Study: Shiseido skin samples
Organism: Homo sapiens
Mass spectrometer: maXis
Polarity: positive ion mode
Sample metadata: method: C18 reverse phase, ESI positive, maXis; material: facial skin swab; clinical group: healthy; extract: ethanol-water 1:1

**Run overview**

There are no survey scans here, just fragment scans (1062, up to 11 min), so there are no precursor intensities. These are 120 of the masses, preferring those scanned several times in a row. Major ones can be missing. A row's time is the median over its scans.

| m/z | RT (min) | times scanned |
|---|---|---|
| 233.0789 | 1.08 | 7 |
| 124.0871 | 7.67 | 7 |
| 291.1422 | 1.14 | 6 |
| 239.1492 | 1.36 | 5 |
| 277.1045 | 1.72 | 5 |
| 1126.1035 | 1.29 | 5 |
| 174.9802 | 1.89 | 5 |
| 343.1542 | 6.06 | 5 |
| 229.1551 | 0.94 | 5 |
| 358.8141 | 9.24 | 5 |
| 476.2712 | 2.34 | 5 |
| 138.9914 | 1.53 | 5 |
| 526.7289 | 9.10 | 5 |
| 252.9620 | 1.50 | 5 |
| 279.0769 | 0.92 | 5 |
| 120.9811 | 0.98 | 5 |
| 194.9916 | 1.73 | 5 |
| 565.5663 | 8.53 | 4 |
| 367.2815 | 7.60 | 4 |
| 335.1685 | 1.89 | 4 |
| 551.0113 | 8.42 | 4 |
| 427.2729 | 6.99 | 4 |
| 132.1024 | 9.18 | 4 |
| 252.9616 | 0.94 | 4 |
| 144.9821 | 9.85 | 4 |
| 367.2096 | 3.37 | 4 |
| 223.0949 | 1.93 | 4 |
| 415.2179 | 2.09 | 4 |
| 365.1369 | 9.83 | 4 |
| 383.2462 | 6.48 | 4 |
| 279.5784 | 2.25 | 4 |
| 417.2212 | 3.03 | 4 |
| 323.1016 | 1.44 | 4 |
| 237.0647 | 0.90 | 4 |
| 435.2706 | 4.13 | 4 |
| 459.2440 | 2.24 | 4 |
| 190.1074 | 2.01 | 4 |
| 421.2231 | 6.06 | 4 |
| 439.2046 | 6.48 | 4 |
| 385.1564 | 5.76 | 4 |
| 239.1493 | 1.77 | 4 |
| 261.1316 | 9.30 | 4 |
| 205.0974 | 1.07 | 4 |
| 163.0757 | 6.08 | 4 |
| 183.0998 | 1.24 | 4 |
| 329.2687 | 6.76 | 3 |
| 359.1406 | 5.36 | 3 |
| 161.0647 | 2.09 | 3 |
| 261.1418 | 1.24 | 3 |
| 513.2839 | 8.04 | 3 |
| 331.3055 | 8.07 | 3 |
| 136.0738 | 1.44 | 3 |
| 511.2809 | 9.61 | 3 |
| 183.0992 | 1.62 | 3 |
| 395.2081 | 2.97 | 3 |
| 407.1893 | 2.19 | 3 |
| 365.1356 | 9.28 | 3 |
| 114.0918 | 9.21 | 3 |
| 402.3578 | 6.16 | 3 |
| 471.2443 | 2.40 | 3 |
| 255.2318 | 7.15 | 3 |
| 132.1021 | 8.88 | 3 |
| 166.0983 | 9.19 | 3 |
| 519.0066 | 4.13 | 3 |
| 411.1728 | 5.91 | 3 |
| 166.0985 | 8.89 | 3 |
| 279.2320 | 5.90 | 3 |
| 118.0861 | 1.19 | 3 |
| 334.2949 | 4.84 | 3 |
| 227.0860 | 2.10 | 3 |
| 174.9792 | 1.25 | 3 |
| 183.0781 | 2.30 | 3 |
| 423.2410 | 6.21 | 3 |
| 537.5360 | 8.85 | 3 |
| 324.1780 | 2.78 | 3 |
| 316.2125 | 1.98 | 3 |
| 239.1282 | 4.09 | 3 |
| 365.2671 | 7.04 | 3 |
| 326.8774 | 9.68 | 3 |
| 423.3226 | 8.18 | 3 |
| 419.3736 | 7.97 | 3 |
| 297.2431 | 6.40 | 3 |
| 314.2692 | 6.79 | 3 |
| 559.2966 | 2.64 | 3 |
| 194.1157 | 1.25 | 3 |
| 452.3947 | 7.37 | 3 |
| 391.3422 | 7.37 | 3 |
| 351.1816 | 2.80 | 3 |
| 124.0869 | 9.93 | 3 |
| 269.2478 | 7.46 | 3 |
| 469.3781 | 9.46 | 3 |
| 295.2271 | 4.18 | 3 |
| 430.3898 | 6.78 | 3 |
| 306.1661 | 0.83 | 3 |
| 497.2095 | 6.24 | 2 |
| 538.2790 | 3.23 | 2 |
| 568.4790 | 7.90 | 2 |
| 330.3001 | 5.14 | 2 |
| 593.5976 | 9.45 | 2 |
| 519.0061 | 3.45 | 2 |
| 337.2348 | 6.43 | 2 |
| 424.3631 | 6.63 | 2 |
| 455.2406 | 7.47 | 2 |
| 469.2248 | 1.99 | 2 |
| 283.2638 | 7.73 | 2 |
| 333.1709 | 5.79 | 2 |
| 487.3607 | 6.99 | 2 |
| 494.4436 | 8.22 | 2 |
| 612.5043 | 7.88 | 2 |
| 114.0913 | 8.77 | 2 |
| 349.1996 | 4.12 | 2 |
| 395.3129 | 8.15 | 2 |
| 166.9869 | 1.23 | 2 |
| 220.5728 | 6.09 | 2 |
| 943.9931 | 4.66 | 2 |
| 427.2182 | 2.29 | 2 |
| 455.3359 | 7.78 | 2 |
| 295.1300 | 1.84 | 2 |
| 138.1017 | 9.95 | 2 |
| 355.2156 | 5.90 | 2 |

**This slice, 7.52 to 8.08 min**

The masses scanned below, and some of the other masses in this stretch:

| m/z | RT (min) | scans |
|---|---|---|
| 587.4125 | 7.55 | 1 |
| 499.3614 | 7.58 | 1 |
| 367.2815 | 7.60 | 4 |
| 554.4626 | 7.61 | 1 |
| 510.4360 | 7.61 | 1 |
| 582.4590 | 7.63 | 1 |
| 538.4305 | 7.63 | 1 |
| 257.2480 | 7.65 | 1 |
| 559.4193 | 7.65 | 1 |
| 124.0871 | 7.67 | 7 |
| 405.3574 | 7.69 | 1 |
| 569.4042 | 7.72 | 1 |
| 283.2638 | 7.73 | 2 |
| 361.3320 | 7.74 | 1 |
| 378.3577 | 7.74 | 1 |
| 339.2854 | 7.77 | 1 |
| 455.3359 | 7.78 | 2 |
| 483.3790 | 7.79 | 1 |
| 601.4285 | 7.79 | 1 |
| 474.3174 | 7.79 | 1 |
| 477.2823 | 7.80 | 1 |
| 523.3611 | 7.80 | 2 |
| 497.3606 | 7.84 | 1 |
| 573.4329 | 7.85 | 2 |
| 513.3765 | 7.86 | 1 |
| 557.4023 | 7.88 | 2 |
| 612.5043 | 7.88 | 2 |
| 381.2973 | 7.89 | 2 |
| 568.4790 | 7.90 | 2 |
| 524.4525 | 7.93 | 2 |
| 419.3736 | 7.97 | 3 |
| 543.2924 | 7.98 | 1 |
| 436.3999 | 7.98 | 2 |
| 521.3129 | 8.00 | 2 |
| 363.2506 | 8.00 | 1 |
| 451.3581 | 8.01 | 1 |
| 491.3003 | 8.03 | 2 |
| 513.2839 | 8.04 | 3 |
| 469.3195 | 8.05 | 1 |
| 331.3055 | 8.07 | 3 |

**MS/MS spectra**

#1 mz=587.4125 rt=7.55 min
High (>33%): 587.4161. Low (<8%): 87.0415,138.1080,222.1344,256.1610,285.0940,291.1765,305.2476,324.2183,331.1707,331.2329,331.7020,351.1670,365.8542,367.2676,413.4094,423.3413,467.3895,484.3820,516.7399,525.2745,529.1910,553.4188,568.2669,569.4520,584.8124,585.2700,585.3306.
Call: Tentative composition C30H60NaO9+. Another ion of the same compound would help confirm this.

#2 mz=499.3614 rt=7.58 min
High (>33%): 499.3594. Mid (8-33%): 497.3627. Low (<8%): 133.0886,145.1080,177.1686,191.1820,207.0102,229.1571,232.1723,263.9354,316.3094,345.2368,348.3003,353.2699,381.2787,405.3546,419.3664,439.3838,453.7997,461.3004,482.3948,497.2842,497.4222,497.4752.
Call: Tentative composition C26H52NaO7+. Another ion of the same compound would help confirm this.

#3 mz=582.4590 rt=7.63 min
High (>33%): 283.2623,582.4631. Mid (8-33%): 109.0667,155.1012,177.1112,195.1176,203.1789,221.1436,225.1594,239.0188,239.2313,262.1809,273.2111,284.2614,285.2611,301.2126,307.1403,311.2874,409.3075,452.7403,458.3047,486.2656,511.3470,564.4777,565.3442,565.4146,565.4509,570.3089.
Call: The ion is C30H64NO9+. Class: Fatty Acyls. This scan alone may not settle the call.
Annotated peaks: 109.0667 C7H9O+; 177.1112 C8H17O4+; 195.1176 C15H15+; 203.1789 C15H23+; 262.1809 C16H24NO2+; 283.2623 C18H35O2+; 284.2614 C17H34NO2+; 285.2611 C21H33+; 307.1403 C13H23O8+; 582.4631 C30H64NO9+ precursor

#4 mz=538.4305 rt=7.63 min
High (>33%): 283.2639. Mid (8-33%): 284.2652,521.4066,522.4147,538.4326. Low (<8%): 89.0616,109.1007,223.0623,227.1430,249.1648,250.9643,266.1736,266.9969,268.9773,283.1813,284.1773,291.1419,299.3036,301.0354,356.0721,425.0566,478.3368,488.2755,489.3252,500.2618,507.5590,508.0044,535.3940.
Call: Tentatively CCCCCCCCCCCCCCCC(=O)OCCOCCOCCOCCOCCOCCO or a related isomer (C28H56O8, [M+NH4]+). Class: Fatty Acyls.
Annotated peaks: 283.2639 C18H35O2+; 521.4066 C28H57O8+ loss of NH3; 538.4326 C28H60NO8+ precursor

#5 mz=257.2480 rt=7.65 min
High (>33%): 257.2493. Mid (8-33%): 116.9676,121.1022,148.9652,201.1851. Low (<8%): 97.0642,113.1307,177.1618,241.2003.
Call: Ion C16H33O2+, likely [M+H]+ of C16H32O2; structure open.
Annotated peaks: 97.0642 C6H9O+; 113.1307 C8H17+ loss of C8H16O2; 121.1022 C9H13+; 201.1851 C12H25O2+ loss of C4H8; 257.2493 C16H33O2+ precursor
Structure candidates for C16H32O2 [M+H]+, most likely first: Butyl laurate, CCCCCCCCCCCC(=O)OCCCC (0.44); 2-methylpropyl dodecanoate, CCCCCCCCCCCC(=O)OCC(C)C (0.06); Methyl pentadecanoate, CCCCCCCCCCCCCCC(=O)OC (0.05); 2-methylpropyl 10-methylundecanoate, CC(C)CCCCCCCCC(=O)OCC(C)C (0.04); not listed (0.41)

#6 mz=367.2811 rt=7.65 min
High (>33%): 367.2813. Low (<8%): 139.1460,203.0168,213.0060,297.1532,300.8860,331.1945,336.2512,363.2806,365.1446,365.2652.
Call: The ion is C20H40NaO4+. Another ion of the same compound would help confirm this.

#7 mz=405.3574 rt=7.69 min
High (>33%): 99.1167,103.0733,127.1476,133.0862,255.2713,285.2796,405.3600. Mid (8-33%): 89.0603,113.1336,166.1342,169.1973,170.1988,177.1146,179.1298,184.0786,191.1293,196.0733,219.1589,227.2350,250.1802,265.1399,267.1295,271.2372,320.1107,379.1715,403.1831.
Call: Fragments with one fitting formula: 127.1476 C9H19+, 113.1336 C8H17+, 99.1167 C7H15+, 89.0603 C4H9O2+. Commonly read as 89.0603 (polyethylene glycol unit), though other structures fit. Tentative formulas, best first: C23H49O5+, score 0.30. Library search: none.

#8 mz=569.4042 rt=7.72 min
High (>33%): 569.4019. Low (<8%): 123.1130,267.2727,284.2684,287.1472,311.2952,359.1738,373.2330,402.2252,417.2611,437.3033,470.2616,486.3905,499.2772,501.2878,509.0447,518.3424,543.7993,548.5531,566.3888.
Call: The ion is C30H58NaO8+. Another ion of the same compound would help confirm this.

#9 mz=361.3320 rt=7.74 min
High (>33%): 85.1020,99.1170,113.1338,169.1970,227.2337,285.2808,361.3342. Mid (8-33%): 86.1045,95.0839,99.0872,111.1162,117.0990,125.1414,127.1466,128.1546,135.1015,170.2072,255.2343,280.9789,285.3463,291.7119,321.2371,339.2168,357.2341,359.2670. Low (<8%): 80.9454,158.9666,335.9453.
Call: Fragments with one fitting formula: 169.1970 C12H25+, 127.1466 C9H19+, 113.1338 C8H17+, 111.1162 C8H15+, 99.1170 C7H15+, 85.1020 C6H13+. No confident formula. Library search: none.

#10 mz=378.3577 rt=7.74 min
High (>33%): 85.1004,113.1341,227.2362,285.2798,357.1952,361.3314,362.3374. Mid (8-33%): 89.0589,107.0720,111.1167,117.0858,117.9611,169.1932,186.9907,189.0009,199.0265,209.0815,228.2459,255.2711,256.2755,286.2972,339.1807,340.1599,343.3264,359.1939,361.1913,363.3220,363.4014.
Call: Mass differences fit NH3 to 361.3314. Fragments with one fitting formula: 113.1341 C8H17+, 111.1167 C8H15+, 89.0589 C4H9O2+, 85.1004 C6H13+. No confident formula. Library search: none.

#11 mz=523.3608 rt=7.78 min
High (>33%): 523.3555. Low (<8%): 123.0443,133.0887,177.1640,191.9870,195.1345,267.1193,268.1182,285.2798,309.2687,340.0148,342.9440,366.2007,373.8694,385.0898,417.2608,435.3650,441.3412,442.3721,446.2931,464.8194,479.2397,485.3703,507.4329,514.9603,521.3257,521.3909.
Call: The ion is C28H52NaO7+. Another ion of the same compound would help confirm this.

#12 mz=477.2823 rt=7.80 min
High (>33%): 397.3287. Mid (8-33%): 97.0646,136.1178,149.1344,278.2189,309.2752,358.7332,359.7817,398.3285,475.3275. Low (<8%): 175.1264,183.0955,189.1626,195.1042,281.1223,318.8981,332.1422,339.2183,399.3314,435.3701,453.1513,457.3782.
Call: Mass differences fit SO3 to 397.3287. Fragments with one fitting formula: 149.1344 C11H17+. No confident formula. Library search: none.

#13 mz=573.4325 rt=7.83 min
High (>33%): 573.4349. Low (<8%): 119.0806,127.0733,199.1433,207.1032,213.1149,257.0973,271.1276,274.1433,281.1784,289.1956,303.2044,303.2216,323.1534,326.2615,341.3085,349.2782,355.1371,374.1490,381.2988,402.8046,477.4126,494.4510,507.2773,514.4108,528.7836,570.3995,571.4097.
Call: Tentative composition C30H62NaO8+. Another ion of the same compound would help confirm this.

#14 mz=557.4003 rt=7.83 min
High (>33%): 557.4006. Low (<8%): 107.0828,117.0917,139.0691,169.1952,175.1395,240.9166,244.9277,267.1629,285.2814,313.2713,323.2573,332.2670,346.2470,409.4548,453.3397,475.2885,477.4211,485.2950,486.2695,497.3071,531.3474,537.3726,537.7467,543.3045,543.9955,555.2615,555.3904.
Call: Tentative composition C29H58NaO8+. Another ion of the same compound would help confirm this.

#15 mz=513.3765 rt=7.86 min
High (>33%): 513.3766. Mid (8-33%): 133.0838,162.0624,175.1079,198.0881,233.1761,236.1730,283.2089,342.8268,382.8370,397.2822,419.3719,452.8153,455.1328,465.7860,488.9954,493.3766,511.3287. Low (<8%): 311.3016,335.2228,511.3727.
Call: The ion is C27H54NaO7+. Another ion of the same compound would help confirm this.

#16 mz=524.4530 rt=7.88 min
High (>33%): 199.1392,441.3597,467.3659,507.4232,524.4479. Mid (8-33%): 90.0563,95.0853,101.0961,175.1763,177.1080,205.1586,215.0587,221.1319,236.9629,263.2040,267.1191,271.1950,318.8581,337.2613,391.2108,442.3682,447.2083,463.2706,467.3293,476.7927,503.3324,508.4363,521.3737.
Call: The ion is C28H62NO7+. This scan alone may not settle the call. Much of the strong signal is not assigned to this ion.

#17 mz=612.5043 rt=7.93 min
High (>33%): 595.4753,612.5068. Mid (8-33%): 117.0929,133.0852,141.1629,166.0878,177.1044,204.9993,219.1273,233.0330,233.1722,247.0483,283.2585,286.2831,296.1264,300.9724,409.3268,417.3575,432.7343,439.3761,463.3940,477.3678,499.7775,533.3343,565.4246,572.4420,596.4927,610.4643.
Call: Tentative composition C32H70NO9+. This scan alone may not settle the call.

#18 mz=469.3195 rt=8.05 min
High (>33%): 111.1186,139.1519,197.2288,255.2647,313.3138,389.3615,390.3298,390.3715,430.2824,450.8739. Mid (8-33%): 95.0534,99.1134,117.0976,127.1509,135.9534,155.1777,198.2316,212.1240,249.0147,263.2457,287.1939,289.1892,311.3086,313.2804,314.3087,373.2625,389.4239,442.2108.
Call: Mass differences fit SO3 to 389.3615. Fragments with one fitting formula: 111.1186 C8H15+. No confident formula. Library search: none.

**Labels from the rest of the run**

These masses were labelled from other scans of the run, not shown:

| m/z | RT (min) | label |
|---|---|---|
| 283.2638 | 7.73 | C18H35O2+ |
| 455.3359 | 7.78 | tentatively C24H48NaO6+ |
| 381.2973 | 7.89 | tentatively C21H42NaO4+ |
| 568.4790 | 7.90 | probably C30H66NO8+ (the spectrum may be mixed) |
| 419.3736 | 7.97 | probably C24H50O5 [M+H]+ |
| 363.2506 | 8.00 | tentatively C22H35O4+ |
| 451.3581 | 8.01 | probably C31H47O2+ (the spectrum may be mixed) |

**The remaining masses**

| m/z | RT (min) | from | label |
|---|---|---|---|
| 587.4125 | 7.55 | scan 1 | tentatively C30H60NaO9+ |
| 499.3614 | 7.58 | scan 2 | tentatively C26H52NaO7+ |
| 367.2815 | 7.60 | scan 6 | probably C20H40NaO4+ |
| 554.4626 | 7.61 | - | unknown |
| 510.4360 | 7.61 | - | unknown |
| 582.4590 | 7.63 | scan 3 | probably C30H64NO9+ |
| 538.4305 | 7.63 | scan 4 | tentatively CCCCCCCCCCCCCCCC(=O)OCCOCCOCCOCCOCCOCCO or an isomer, C28H56O8 [M+NH4]+, usually a lab contaminant |
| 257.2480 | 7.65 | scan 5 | probably C16H32O2 [M+H]+ |
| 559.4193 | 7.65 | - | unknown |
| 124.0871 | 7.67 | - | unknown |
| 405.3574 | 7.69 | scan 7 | unknown |
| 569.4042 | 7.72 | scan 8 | probably C30H58NaO8+ |
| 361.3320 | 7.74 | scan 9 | unknown |
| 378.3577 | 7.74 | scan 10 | unknown |
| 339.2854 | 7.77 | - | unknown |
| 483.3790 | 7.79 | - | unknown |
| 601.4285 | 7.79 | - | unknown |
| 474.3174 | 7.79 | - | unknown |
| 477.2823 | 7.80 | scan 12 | unknown |
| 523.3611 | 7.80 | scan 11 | probably C28H52NaO7+ |
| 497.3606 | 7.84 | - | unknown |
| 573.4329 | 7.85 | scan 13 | tentatively C30H62NaO8+ |
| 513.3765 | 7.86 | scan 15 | probably C27H54NaO7+ |
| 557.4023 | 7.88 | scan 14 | tentatively C29H58NaO8+ |
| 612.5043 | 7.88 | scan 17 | tentatively C32H70NO9+ |
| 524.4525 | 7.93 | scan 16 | probably C28H62NO7+ (the spectrum may be mixed) |
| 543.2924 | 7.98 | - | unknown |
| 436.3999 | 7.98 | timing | probably [M+NH4]+ of the molecule that gives 419.3736 (C24H50O5) |
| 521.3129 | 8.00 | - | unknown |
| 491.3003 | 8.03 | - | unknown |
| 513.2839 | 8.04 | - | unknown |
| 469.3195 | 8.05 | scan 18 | unknown |
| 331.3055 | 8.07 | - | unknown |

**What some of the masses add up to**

- At 7.97 min, 2 masses probably come from one molecule, C24H50O5: 419.3736 [M+H]+ and 436.3999 [M+NH4]+.